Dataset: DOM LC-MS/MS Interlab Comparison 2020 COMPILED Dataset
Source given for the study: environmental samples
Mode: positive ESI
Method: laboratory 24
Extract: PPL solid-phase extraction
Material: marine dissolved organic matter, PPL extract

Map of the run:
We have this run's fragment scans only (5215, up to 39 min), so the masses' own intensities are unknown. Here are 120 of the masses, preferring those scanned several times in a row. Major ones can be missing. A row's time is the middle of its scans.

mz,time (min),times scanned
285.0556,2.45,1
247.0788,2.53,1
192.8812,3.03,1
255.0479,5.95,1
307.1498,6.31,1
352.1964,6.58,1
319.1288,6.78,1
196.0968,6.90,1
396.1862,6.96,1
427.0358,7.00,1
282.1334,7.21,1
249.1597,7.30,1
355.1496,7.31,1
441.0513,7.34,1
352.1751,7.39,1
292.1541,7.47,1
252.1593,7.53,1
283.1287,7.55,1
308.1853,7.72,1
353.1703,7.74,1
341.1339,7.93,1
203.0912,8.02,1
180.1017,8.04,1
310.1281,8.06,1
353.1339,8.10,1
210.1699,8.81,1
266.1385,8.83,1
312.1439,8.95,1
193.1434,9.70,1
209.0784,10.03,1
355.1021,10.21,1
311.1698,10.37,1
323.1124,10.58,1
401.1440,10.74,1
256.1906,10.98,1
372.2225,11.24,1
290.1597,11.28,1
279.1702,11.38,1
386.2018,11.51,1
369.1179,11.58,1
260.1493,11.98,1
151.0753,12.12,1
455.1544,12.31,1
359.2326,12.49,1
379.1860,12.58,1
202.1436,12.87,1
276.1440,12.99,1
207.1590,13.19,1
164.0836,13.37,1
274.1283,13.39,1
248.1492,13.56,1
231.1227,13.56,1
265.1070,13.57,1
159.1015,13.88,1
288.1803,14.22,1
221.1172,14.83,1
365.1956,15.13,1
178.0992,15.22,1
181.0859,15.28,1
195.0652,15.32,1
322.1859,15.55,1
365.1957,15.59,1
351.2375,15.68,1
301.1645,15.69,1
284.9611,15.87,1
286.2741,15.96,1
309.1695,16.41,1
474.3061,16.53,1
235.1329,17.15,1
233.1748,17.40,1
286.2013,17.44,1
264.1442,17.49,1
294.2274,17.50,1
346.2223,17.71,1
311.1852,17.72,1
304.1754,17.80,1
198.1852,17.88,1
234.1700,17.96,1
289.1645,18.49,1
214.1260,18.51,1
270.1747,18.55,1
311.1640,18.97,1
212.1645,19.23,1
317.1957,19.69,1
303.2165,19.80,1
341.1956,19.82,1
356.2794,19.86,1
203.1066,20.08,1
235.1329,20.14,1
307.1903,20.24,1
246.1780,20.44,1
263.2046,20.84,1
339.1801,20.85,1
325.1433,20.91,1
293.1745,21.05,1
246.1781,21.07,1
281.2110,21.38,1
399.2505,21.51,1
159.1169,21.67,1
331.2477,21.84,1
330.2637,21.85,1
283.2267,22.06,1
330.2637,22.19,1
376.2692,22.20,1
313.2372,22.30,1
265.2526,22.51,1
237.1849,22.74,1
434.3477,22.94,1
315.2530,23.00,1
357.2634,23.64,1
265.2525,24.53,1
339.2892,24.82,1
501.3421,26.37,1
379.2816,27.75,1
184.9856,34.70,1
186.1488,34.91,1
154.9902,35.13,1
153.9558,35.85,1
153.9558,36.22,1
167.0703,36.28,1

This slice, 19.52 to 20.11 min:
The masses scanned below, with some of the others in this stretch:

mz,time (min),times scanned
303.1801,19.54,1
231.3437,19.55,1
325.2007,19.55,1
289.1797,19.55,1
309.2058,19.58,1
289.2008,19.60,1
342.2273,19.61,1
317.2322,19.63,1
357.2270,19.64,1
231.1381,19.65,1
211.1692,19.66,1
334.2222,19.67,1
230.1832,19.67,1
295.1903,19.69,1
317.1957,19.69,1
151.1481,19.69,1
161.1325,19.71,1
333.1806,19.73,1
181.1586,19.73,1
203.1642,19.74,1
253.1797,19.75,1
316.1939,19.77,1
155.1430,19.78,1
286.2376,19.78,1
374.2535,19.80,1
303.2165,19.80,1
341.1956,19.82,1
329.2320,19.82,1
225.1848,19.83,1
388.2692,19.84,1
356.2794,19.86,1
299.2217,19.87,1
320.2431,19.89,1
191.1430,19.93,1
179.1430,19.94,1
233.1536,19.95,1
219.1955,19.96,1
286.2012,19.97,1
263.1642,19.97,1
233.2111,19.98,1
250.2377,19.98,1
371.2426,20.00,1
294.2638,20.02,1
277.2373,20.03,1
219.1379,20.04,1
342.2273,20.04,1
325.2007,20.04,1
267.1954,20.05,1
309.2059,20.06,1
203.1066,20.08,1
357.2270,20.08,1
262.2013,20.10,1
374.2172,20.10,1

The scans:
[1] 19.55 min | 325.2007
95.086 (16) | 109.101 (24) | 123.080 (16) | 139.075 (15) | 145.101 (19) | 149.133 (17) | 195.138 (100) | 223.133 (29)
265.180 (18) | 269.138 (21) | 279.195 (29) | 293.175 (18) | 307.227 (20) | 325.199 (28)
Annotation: Composition C18H29O5+; not identified further. Confidence 0.99.
Peak assignments: 95.086 C7H11+; 109.101 C8H13+; 123.080 C8H11O+; 139.075 C8H11O2+; 145.101 C11H13+; 149.133 C11H17+; 195.138 C12H19O2+; 223.133 C13H19O3+; 265.180 C16H25O3+ (loss of C2H4O2); 269.138 C14H21O5+ (loss of C4H8); 279.195 C17H27O3+ (loss of CH2O2); 293.175 C17H25O4+ (loss of CH4O); 325.199 C18H29O5+ (precursor)

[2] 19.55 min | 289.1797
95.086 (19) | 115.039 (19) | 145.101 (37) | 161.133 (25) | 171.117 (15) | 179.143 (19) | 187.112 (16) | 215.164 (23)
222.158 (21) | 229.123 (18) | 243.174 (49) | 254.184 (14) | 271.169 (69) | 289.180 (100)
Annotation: Composition C18H25O3+; not identified further. Confidence 0.99.
Peak assignments: 95.086 C7H11+; 115.039 C5H7O3+; 145.101 C11H13+; 161.133 C12H17+; 171.117 C13H15+; 179.143 C12H19O+; 187.112 C13H15O+; 229.123 C15H17O2+ (loss of C3H8O); 243.174 C17H23O+ (loss of CH2O2); 271.169 C18H23O2+ (loss of H2O); 289.180 C18H25O3+ (precursor)

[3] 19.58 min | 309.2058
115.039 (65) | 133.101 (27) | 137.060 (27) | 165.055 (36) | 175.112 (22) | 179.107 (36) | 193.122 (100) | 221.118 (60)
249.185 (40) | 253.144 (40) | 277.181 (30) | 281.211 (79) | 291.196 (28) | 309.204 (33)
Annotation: Composition C18H29O4+; not identified further. Confidence 1.00.
Peak assignments: 115.039 C5H7O3+; 133.101 C10H13+; 137.060 C8H9O2+; 165.055 C9H9O3+; 175.112 C12H15O+; 179.107 C11H15O2+; 193.122 C12H17O2+; 221.118 C13H17O3+ (loss of C5H12O); 249.185 C16H25O2+ (loss of C2H4O2); 253.144 C14H21O4+ (loss of C4H8); 277.181 C17H25O3+ (loss of CH4O); 281.211 C17H29O3+ (loss of CO); 291.196 C18H27O3+ (loss of H2O); 309.204 C18H29O4+ (precursor)

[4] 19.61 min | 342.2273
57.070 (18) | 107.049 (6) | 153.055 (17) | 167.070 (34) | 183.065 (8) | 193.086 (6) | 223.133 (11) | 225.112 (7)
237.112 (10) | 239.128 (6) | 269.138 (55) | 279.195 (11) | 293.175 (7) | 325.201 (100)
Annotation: Likely formula C18H28O5 ([M+NH4]+, ion C18H32NO5+). Confidence 0.96.
Peak assignments: 57.070 C4H9+; 107.049 C7H7O+; 153.055 C8H9O3+; 167.070 C9H11O3+; 183.065 C9H11O4+; 223.133 C13H19O3+; 225.112 C12H17O4+; 239.128 C13H19O4+; 269.138 C14H21O5+ (loss of C4H11N); 279.195 C17H27O3+ (loss of CH5NO2); 293.175 C17H25O4+; 325.201 C18H29O5+ (loss of NH3)

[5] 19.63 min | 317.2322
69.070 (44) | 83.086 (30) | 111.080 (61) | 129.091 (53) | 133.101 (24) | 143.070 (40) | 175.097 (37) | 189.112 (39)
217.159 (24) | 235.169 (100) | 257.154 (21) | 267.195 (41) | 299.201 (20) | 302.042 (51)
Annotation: Likely formula C17H32O5 ([M+H]+, ion C17H33O5+). Confidence 0.98.
Peak assignments: 69.070 C5H9+; 83.086 C6H11+; 111.080 C7H11O+; 129.091 C7H13O2+; 133.101 C10H13+; 143.070 C7H11O3+; 175.097 C8H15O4+; 189.112 C9H17O4+; 217.159 C15H21O+; 235.169 C15H23O2+; 267.195 C16H27O3+

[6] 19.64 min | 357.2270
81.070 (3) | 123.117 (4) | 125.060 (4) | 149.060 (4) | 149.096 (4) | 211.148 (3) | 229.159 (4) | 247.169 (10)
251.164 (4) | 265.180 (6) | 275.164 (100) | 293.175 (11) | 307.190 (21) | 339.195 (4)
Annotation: Likely formula C19H32O6 ([M+H]+, ion C19H33O6+). Confidence 0.97.
Peak assignments: 149.060 C9H9O2+; 247.169 C16H23O2+; 265.180 C16H25O3+ (loss of C3H8O3); 275.164 C17H23O3+; 293.175 C17H25O4+; 307.190 C18H27O4+

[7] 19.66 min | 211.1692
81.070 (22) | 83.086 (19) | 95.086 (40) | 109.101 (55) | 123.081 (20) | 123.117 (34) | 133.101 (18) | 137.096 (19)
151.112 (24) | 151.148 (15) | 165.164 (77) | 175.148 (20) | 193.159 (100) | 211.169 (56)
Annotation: Composition C13H23O2+; not identified further. Confidence 1.00.
Peak assignments: 81.070 C6H9+; 83.086 C6H11+; 95.086 C7H11+; 109.101 C8H13+; 123.081 C8H11O+ (loss of C5H12O); 123.117 C9H15+ (loss of C4H8O2); 133.101 C10H13+; 137.096 C9H13O+ (loss of C4H10O); 151.112 C10H15O+ (loss of C3H8O); 151.148 C11H19+ (loss of C2H4O2); 165.164 C12H21+ (loss of CH2O2); 175.148 C13H19+ (loss of 2 H2O); 193.159 C13H21O+ (loss of H2O); 211.169 C13H23O2+ (precursor)

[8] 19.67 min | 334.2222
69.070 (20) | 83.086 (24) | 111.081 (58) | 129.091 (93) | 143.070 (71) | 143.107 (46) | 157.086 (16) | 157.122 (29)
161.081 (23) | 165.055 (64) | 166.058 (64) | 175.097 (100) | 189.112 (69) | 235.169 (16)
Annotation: Likely formula C16H28O6 ([M+NH4]+, ion C16H32NO6+). Confidence 0.96.
Peak assignments: 69.070 C5H9+; 83.086 C6H11+; 111.081 C7H11O+; 129.091 C7H13O2+; 143.070 C7H11O3+; 143.107 C8H15O2+; 157.086 C8H13O3+; 157.122 C9H17O2+; 161.081 C7H13O4+; 165.055 C9H9O3+; 175.097 C8H15O4+; 189.112 C9H17O4+; 235.169 C15H23O2+

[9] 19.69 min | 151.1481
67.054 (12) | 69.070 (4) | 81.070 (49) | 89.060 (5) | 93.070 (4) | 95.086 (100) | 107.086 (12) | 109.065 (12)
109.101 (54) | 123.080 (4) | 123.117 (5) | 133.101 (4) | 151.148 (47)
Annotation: Composition C11H19+; not identified further. Confidence 1.00.
Peak assignments: 67.054 C5H7+ (loss of C6H12); 69.070 C5H9+ (loss of C6H10); 81.070 C6H9+ (loss of C5H10); 93.070 C7H9+ (loss of C4H10); 95.086 C7H11+ (loss of C4H8); 107.086 C8H11+ (loss of C3H8); 109.101 C8H13+ (loss of C3H6); 123.117 C9H15+ (loss of C2H4); 151.148 C11H19+ (precursor)

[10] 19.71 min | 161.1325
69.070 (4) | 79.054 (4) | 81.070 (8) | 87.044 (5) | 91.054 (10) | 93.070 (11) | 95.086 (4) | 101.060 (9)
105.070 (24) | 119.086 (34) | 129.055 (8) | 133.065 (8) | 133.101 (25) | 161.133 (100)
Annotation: Composition C12H17+; not identified further. Confidence 0.99.
Peak assignments: 69.070 C5H9+ (loss of C7H8); 79.054 C6H7+ (loss of C6H10); 81.070 C6H9+ (loss of C6H8); 91.054 C7H7+ (loss of C5H10); 93.070 C7H9+ (loss of C5H8); 95.086 C7H11+ (loss of C5H6); 105.070 C8H9+ (loss of C4H8); 119.086 C9H11+ (loss of C3H6); 133.101 C10H13+ (loss of C2H4); 161.133 C12H17+ (precursor)

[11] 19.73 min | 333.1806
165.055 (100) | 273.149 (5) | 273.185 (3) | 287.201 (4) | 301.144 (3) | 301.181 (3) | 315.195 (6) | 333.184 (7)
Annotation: Likely Isoxaben, CCC(C)(CC)c1cc(NC(=O)c2c(OC)cccc2OC)on1 or a close isomer (C18H24N2O4, [M+H]+). Confidence 0.82.
Peak assignments: 165.055 C9H9O3+; 273.149 C17H21O3+ (loss of CH4N2O); 333.184 C18H25N2O4+ (precursor)
Candidates for C18H24N2O4 [M+H]+, with the chance of each: Isoxaben, CCC(C)(CC)c1cc(NC(=O)c2c(OC)cccc2OC)on1: 0.18; not listed: 0.82

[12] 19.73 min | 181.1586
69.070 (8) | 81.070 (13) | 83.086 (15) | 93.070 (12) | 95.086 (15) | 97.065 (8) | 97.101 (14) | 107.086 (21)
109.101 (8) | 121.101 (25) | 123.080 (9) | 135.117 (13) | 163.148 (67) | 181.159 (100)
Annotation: Composition C12H21O+; not identified further. Confidence 1.00.
Peak assignments: 69.070 C5H9+; 81.070 C6H9+; 83.086 C6H11+ (loss of C6H10O); 93.070 C7H9+ (loss of C5H12O); 95.086 C7H11+ (loss of C5H10O); 97.065 C6H9O+ (loss of C6H12); 97.101 C7H13+ (loss of C5H8O); 107.086 C8H11+ (loss of C4H10O); 109.101 C8H13+ (loss of C4H8O); 121.101 C9H13+ (loss of C3H8O); 123.080 C8H11O+ (loss of C4H10); 135.117 C10H15+ (loss of C2H6O); 163.148 C12H19+ (loss of H2O); 181.159 C12H21O+ (precursor)

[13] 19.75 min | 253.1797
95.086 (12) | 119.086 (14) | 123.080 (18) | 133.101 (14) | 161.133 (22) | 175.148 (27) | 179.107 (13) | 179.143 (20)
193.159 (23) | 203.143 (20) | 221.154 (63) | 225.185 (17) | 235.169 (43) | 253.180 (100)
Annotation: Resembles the [M+H]+ spectrum of Methyl jasmonate (CCC=CCC1C(=O)CCC1CC(=O)OC, m/z 225.1485); the precursor differs by +C2H4. Likely C15H24O3, observed as [M+H]+. The link is tentative.
Peak assignments: 95.086 C7H11+; 119.086 C9H11+; 123.080 C8H11O+; 133.101 C10H13+; 161.133 C12H17+ (loss of C3H8O3); 175.148 C13H19+ (loss of C2H6O3); 179.107 C11H15O2+ (loss of C4H10O); 179.143 C12H19O+ (loss of C3H6O2); 193.159 C13H21O+ (loss of C2H4O2); 203.143 C14H19O+; 221.154 C14H21O2+ (loss of CH4O); 235.169 C15H23O2+ (loss of H2O); 253.180 C15H25O3+ (precursor)

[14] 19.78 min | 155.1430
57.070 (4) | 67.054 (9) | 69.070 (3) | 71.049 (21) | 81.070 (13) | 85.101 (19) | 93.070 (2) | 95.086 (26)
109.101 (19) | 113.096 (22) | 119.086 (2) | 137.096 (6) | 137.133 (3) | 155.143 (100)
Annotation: Likely formula C10H18O ([M+H]+, ion C10H19O+). Confidence 0.77.
Peak assignments: 57.070 C4H9+ (loss of C6H10O); 67.054 C5H7+ (loss of C5H12O); 69.070 C5H9+ (loss of C5H10O); 71.049 C4H7O+ (loss of C6H12); 81.070 C6H9+ (loss of C4H10O); 85.101 C6H13+ (loss of C4H6O); 93.070 C7H9+; 95.086 C7H11+ (loss of C3H8O); 109.101 C8H13+ (loss of C2H6O); 113.096 C7H13O+ (loss of C3H6); 137.133 C10H17+ (loss of H2O); 155.143 C10H19O+ (precursor)

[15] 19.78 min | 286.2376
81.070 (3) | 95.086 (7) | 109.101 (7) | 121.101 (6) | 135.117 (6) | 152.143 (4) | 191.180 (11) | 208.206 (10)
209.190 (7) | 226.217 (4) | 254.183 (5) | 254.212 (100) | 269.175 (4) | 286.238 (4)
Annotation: Likely formula C16H31NO3 ([M+H]+, ion C16H32NO3+). Confidence 0.98.
Peak assignments: 95.086 C7H11+; 109.101 C8H13+; 121.101 C9H13+; 135.117 C10H15+; 191.180 C14H23+; 208.206 C14H26N+ (loss of C2H6O3); 209.190 C14H25O+ (loss of C2H7NO2); 226.217 C14H28NO+ (loss of C2H4O2); 254.212 C15H28NO2+ (loss of CH4O); 286.238 C16H32NO3+ (precursor)

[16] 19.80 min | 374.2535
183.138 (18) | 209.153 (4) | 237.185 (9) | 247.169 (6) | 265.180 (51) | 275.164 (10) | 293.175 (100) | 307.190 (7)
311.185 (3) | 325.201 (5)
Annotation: Likely formula C19H32O6 ([M+NH4]+, ion C19H36NO6+). Confidence 0.99.
Peak assignments: 183.138 C11H19O2+; 209.153 C13H21O2+; 237.185 C15H25O2+; 247.169 C16H23O2+; 265.180 C16H25O3+; 275.164 C17H23O3+; 293.175 C17H25O4+; 307.190 C18H27O4+; 325.201 C18H29O5+
Candidates for C19H32O6 [M+NH4]+, with the chance of each: CCCCCCCCCCC(C(=O)OC)C1(C(=O)OC)CCC(=O)O1: 0.11; dimethyl 6,12-dioxoheptadecanedioate, COC(=O)CCCCC(=O)CCCCCC(=O)CCCCC(=O)OC: 0.07; not listed: 0.82

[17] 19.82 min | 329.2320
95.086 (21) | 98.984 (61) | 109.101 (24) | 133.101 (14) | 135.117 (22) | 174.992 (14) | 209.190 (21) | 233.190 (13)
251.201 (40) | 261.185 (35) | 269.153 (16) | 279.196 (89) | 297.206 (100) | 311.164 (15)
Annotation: Composition C18H33O5+; not identified further. Confidence 0.91.
Peak assignments: 95.086 C7H11+; 109.101 C8H13+; 133.101 C10H13+; 135.117 C10H15+; 209.190 C14H25O+; 233.190 C16H25O+; 251.201 C16H27O2+ (loss of C2H6O3); 261.185 C17H25O2+; 279.196 C17H27O3+; 297.206 C17H29O4+ (loss of CH4O)

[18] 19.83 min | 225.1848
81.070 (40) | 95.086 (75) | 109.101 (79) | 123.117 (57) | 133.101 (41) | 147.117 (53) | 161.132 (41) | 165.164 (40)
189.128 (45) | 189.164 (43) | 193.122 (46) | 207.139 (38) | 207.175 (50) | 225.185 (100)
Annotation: Composition C14H25O2+; not identified further. Confidence 1.00.
Peak assignments: 81.070 C6H9+; 95.086 C7H11+; 109.101 C8H13+; 123.117 C9H15+; 147.117 C11H15+; 161.132 C12H17+; 165.164 C12H21+ (loss of C2H4O2); 189.164 C14H21+ (loss of 2 H2O); 207.175 C14H23O+ (loss of H2O); 225.185 C14H25O2+ (precursor)

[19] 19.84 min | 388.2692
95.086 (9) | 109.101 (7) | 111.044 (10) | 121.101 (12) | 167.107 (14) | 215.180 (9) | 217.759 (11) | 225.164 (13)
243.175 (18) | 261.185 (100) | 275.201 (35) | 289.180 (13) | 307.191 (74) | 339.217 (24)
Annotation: Likely formula C20H34O6 ([M+NH4]+, ion C20H38NO6+). Confidence 0.96.
Peak assignments: 95.086 C7H11+; 109.101 C8H13+; 111.044 C6H7O2+; 121.101 C9H13+; 167.107 C10H15O2+; 225.164 C17H21+; 243.175 C17H23O+; 261.185 C17H25O2+; 275.201 C18H27O2+; 289.180 C18H25O3+; 307.191 C18H27O4+; 339.217 C19H31O5+

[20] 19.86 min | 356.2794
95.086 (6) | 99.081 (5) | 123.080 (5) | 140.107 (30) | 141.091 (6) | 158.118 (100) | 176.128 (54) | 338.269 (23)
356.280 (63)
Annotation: Composition C20H38NO4+; not identified further. Confidence 1.00.
Peak assignments: 95.086 C7H11+; 99.081 C6H11O+; 123.080 C8H11O+; 140.107 C8H14NO+; 141.091 C8H13O2+; 158.118 C8H16NO2+; 176.128 C8H18NO3+; 338.269 C20H36NO3+ (loss of H2O); 356.280 C20H38NO4+ (precursor)

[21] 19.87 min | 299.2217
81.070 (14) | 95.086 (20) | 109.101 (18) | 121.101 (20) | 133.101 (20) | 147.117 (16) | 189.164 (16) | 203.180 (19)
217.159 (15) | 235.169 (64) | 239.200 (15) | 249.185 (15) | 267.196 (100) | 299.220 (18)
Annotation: Likely formula C17H30O4 ([M+H]+, ion C17H31O4+). Confidence 0.88.
Peak assignments: 81.070 C6H9+; 95.086 C7H11+; 109.101 C8H13+; 121.101 C9H13+; 133.101 C10H13+; 147.117 C11H15+; 189.164 C14H21+; 203.180 C15H23+; 217.159 C15H21O+; 235.169 C15H23O2+; 239.200 C15H27O2+ (loss of C2H4O2); 249.185 C16H25O2+; 267.196 C16H27O3+ (loss of CH4O); 299.220 C17H31O4+ (precursor)

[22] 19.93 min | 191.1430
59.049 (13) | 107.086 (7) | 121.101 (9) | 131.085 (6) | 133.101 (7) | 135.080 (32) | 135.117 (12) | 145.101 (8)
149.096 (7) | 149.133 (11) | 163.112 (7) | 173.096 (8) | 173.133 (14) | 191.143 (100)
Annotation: Composition C13H19O+; not identified further. Confidence 1.00.
Peak assignments: 59.049 C3H7O+; 107.086 C8H11+ (loss of C5H8O); 121.101 C9H13+ (loss of C4H6O); 131.085 C10H11+ (loss of C3H8O); 133.101 C10H13+ (loss of C3H6O); 135.080 C9H11O+ (loss of C4H8); 135.117 C10H15+ (loss of C3H4O); 145.101 C11H13+ (loss of C2H6O); 149.096 C10H13O+ (loss of C3H6); 149.133 C11H17+ (loss of C2H2O); 163.112 C11H15O+ (loss of C2H4); 173.133 C13H17+ (loss of H2O); 191.143 C13H19O+ (precursor)

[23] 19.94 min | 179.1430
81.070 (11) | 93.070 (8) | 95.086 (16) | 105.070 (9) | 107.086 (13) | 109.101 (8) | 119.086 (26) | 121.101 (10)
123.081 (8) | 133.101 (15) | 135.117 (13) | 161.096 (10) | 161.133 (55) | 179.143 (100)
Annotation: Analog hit: 10-Hydroxydecanoic acid | O=C(O)CCCCCCCCCO | [M+H-2H2O]+ | delta +26.0157 | +C2H2. That gives C12H19O+. Reads as C2H2 more (two carbons and a double bond). The scaffold is a hypothesis.
Peak assignments: 81.070 C6H9+ (loss of C6H10O); 93.070 C7H9+ (loss of C5H10O); 95.086 C7H11+ (loss of C5H8O); 105.070 C8H9+ (loss of C4H10O); 107.086 C8H11+ (loss of C4H8O); 109.101 C8H13+ (loss of C4H6O); 119.086 C9H11+ (loss of C3H8O); 121.101 C9H13+ (loss of C3H6O); 123.081 C8H11O+ (loss of C4H8); 133.101 C10H13+ (loss of C2H6O); 135.117 C10H15+ (loss of C2H4O); 161.133 C12H17+ (loss of H2O); 179.143 C12H19O+ (precursor)

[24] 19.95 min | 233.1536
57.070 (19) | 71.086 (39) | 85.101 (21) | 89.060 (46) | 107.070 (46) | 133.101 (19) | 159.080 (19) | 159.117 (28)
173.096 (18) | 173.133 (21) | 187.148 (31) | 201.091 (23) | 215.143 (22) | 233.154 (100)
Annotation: Composition C15H21O2+; not identified further. Confidence 1.00.
Peak assignments: 57.070 C4H9+; 71.086 C5H11+; 85.101 C6H13+; 133.101 C10H13+; 159.080 C11H11O+ (loss of C4H10O); 159.117 C12H15+ (loss of C3H6O2); 173.096 C12H13O+ (loss of C3H8O); 173.133 C13H17+ (loss of C2H4O2); 187.148 C14H19+ (loss of CH2O2); 215.143 C15H19O+ (loss of H2O); 233.154 C15H21O2+ (precursor)

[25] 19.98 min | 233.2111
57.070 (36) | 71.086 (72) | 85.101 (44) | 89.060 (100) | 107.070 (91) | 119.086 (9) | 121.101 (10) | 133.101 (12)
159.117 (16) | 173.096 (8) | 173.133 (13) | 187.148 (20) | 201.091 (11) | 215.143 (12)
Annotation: Likely formula C13H28O3 ([M+H]+, ion C13H29O3+). Confidence 0.98.
Peak assignments: 57.070 C4H9+; 71.086 C5H11+; 85.101 C6H13+; 107.070 C4H11O3+; 121.101 C9H13+
Candidates for C13H28O3 [M+H]+, with the chance of each: 2-(2-nonoxyethoxy)ethanol, CCCCCCCCCOCCOCCO: 0.33; 2-[2-(7-methyloctoxy)ethoxy]ethanol, CC(C)CCCCCCOCCOCCO: 0.03; not listed: 0.64

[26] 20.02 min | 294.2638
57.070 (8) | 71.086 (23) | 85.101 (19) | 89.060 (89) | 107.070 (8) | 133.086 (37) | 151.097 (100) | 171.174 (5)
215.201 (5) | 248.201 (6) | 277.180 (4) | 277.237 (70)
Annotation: Likely formula C15H32O4 ([M+NH4]+, ion C15H36NO4+). Confidence 0.97.
Peak assignments: 57.070 C4H9+; 71.086 C5H11+; 85.101 C6H13+; 107.070 C4H11O3+; 151.097 C6H15O4+; 215.201 C13H27O2+; 277.237 C15H33O4+ (loss of NH3)
Candidates for C15H32O4 [M+NH4]+, with the chance of each: 2-[2-(2-nonoxyethoxy)ethoxy]ethanol, CCCCCCCCCOCCOCCOCCO: 0.43; 2-[2-[2-(6-methyloctoxy)ethoxy]ethoxy]ethanol, CCC(C)CCCCCOCCOCCOCCO: 0.03; not listed: 0.54

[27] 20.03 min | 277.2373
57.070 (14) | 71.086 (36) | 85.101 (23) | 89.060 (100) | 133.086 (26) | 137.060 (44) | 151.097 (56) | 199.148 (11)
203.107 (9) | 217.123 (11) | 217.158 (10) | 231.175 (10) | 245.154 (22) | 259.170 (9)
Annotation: Elutes with scan 26, and the two masses fit one molecule, C15H32O4, as [M+NH4]+ there and [M+H]+ here. Tentatively 2-[2-(2-nonoxyethoxy)ethoxy]ethanol, CCCCCCCCCOCCOCCOCCO or a related isomer (C15H32O4, [M+H]+). Confidence 0.50.
Peak assignments: 57.070 C4H9+; 71.086 C5H11+; 85.101 C6H13+; 151.097 C6H15O4+
Candidates for C15H32O4 [M+H]+, with the chance of each: 2-[2-(2-nonoxyethoxy)ethoxy]ethanol, CCCCCCCCCOCCOCCOCCO: 0.25; not listed: 0.75

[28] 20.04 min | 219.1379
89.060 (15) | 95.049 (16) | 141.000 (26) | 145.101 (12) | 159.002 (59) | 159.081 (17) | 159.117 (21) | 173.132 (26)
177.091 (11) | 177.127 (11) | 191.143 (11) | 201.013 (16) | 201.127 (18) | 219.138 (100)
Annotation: Likely formula C14H18O2 ([M+H]+, ion C14H19O2+). Confidence 0.83.
Peak assignments: 95.049 C6H7O+; 145.101 C11H13+ (loss of C3H6O2); 159.081 C11H11O+ (loss of C3H8O); 159.117 C12H15+ (loss of C2H4O2); 173.132 C13H17+ (loss of CH2O2); 177.091 C11H13O2+ (loss of C3H6); 177.127 C12H17O+ (loss of C2H2O); 191.143 C13H19O+ (loss of CO); 201.127 C14H17O+ (loss of H2O); 219.138 C14H19O2+ (precursor)

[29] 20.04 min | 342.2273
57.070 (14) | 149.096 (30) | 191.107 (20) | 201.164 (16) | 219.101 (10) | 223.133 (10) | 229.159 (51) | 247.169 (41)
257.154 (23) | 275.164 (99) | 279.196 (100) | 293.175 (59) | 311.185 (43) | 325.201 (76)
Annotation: Likely formula C18H28O5 ([M+NH4]+, ion C18H32NO5+). Confidence 0.99.
Peak assignments: 57.070 C4H9+; 149.096 C10H13O+; 201.164 C15H21+; 223.133 C13H19O3+; 229.159 C16H21O+; 247.169 C16H23O2+; 257.154 C17H21O2+; 275.164 C17H23O3+; 279.196 C17H27O3+ (loss of CH5NO2); 293.175 C17H25O4+; 311.185 C17H27O5+ (loss of CH5N); 325.201 C18H29O5+ (loss of NH3)

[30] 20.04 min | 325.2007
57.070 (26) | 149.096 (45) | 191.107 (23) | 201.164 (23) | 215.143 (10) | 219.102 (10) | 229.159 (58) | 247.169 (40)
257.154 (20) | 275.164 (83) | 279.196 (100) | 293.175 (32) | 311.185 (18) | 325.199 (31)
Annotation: Appears at about the same time as scan 29, and together they fit one molecule, C18H28O5, as [M+NH4]+ there and [M+H]+ here. The ion is then C18H29O5+.
Peak assignments: 57.070 C4H9+; 149.096 C10H13O+; 191.107 C12H15O2+; 201.164 C15H21+; 215.143 C15H19O+; 229.159 C16H21O+; 247.169 C16H23O2+ (loss of C2H6O3); 257.154 C17H21O2+; 275.164 C17H23O3+; 279.196 C17H27O3+ (loss of CH2O2); 293.175 C17H25O4+ (loss of CH4O); 311.185 C17H27O5+ (loss of CH2); 325.199 C18H29O5+ (precursor)

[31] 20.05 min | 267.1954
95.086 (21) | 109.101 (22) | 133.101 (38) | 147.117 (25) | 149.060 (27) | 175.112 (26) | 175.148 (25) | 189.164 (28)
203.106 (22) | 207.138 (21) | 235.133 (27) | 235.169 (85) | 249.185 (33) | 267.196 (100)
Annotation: Composition C16H27O3+; not identified further. May be an in-source fragment. Confidence 1.00.
Peak assignments: 95.086 C7H11+; 109.101 C8H13+; 133.101 C10H13+; 147.117 C11H15+; 175.148 C13H19+ (loss of C3H8O3); 189.164 C14H21+ (loss of C2H6O3); 207.138 C13H19O2+ (loss of C3H8O); 235.169 C15H23O2+ (loss of CH4O); 249.185 C16H25O2+ (loss of H2O); 267.196 C16H27O3+ (precursor)

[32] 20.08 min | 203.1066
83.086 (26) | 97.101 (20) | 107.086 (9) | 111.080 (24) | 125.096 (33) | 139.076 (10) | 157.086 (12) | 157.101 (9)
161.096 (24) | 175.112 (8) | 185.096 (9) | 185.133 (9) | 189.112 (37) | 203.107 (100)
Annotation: Composition C13H15O2+; not identified further. Confidence 0.98.
Peak assignments: 83.086 C6H11+; 107.086 C8H11+ (loss of C5H4O2); 111.080 C7H11O+ (loss of C6H4O); 139.076 C8H11O2+ (loss of C5H4); 157.101 C12H13+ (loss of CH2O2); 161.096 C11H13O+ (loss of C2H2O); 175.112 C12H15O+ (loss of CO); 185.096 C13H13O+ (loss of H2O); 203.107 C13H15O2+ (precursor)

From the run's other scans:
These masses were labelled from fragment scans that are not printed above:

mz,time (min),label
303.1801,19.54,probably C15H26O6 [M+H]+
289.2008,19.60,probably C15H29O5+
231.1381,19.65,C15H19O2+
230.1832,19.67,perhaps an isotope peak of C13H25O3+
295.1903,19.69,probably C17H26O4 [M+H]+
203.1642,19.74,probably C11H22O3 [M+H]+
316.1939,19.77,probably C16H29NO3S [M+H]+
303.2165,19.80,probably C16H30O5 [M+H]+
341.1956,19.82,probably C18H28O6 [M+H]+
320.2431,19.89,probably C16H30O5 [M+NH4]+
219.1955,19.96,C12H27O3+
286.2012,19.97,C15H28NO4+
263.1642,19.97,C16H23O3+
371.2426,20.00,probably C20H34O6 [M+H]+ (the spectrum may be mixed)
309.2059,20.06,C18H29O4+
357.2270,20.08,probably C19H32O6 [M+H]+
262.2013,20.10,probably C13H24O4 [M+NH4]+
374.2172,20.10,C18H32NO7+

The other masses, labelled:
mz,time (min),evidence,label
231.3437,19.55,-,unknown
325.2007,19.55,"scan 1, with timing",probably [M+H]+ of the molecule that gives 342.2273 (C18H28O5)
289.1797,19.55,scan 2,C18H25O3+
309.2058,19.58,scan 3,C18H29O4+
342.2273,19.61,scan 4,probably C18H28O5 [M+NH4]+
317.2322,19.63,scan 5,probably C17H32O5 [M+H]+
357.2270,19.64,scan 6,probably C19H32O6 [M+H]+
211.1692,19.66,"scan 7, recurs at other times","C13H23O2+ (perhaps background, or a peak's tail)"
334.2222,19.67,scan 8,probably C16H28O6 [M+NH4]+
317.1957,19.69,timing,probably [M+H]+ of the molecule that gives 334.2222 (C16H28O6)
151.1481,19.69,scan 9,C11H19+
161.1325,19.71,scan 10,C12H17+
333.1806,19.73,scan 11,"likely Isoxaben or an isomer, C18H24N2O4 [M+H]+"
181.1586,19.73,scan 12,C12H21O+
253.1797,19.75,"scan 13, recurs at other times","probably C15H24O3 [M+H]+ (perhaps background, or a peak's tail)"
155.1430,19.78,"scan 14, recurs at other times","probably C10H18O [M+H]+ (perhaps background, or a peak's tail)"
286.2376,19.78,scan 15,probably C16H31NO3 [M+H]+
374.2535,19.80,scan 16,probably C19H32O6 [M+NH4]+
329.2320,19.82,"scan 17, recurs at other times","C18H33O5+ (perhaps background, or a peak's tail)"
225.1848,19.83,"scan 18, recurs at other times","C14H25O2+ (perhaps background, or a peak's tail)"
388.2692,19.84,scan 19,probably C20H34O6 [M+NH4]+
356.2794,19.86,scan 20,C20H38NO4+
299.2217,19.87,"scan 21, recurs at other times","probably C17H30O4 [M+H]+ (perhaps background, or a peak's tail)"
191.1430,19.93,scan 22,C13H19O+
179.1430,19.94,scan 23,C12H19O+
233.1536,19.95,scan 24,C15H21O2+
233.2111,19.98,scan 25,probably C13H28O3 [M+H]+
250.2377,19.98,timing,probably [M+NH4]+ of the molecule that gives 233.2111 (C13H28O3)
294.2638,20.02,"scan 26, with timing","probably [M+NH4]+ of the molecule that gives 277.2373 (tentatively 2-[2-(2-nonoxyethoxy)ethoxy]ethanol or an isomer), usually a lab contaminant"
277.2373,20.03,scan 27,"tentatively 2-[2-(2-nonoxyethoxy)ethoxy]ethanol or an isomer, C15H32O4 [M+H]+, usually a lab contaminant"
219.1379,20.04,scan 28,probably C14H18O2 [M+H]+
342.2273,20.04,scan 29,probably C18H28O5 [M+NH4]+
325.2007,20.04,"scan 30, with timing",probably [M+H]+ of the molecule that gives 342.2273 (C18H28O5)
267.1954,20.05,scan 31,C16H27O3+
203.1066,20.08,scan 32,C13H15O2+

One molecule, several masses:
- At 19.61 min, 2 masses probably come from one molecule, C18H28O5: 342.2273 [M+NH4]+ and 325.2007 [M+H]+.
- At 19.67 min, 2 masses probably come from one molecule, C16H28O6: 334.2222 [M+NH4]+ and 317.1957 [M+H]+.
- At 19.98 min, 2 masses probably come from one molecule, C13H28O3: 233.2111 [M+H]+ and 250.2377 [M+NH4]+.
- At 20.03 min, 2 masses probably come from one molecule, tentatively 2-[2-(2-nonoxyethoxy)ethoxy]ethanol or an isomer (C15H32O4), usually a lab contaminant: 277.2373 [M+H]+ and 294.2638 [M+NH4]+.
- At 20.04 min, 2 masses probably come from one molecule, C18H28O5: 342.2273 [M+NH4]+ and 325.2007 [M+H]+.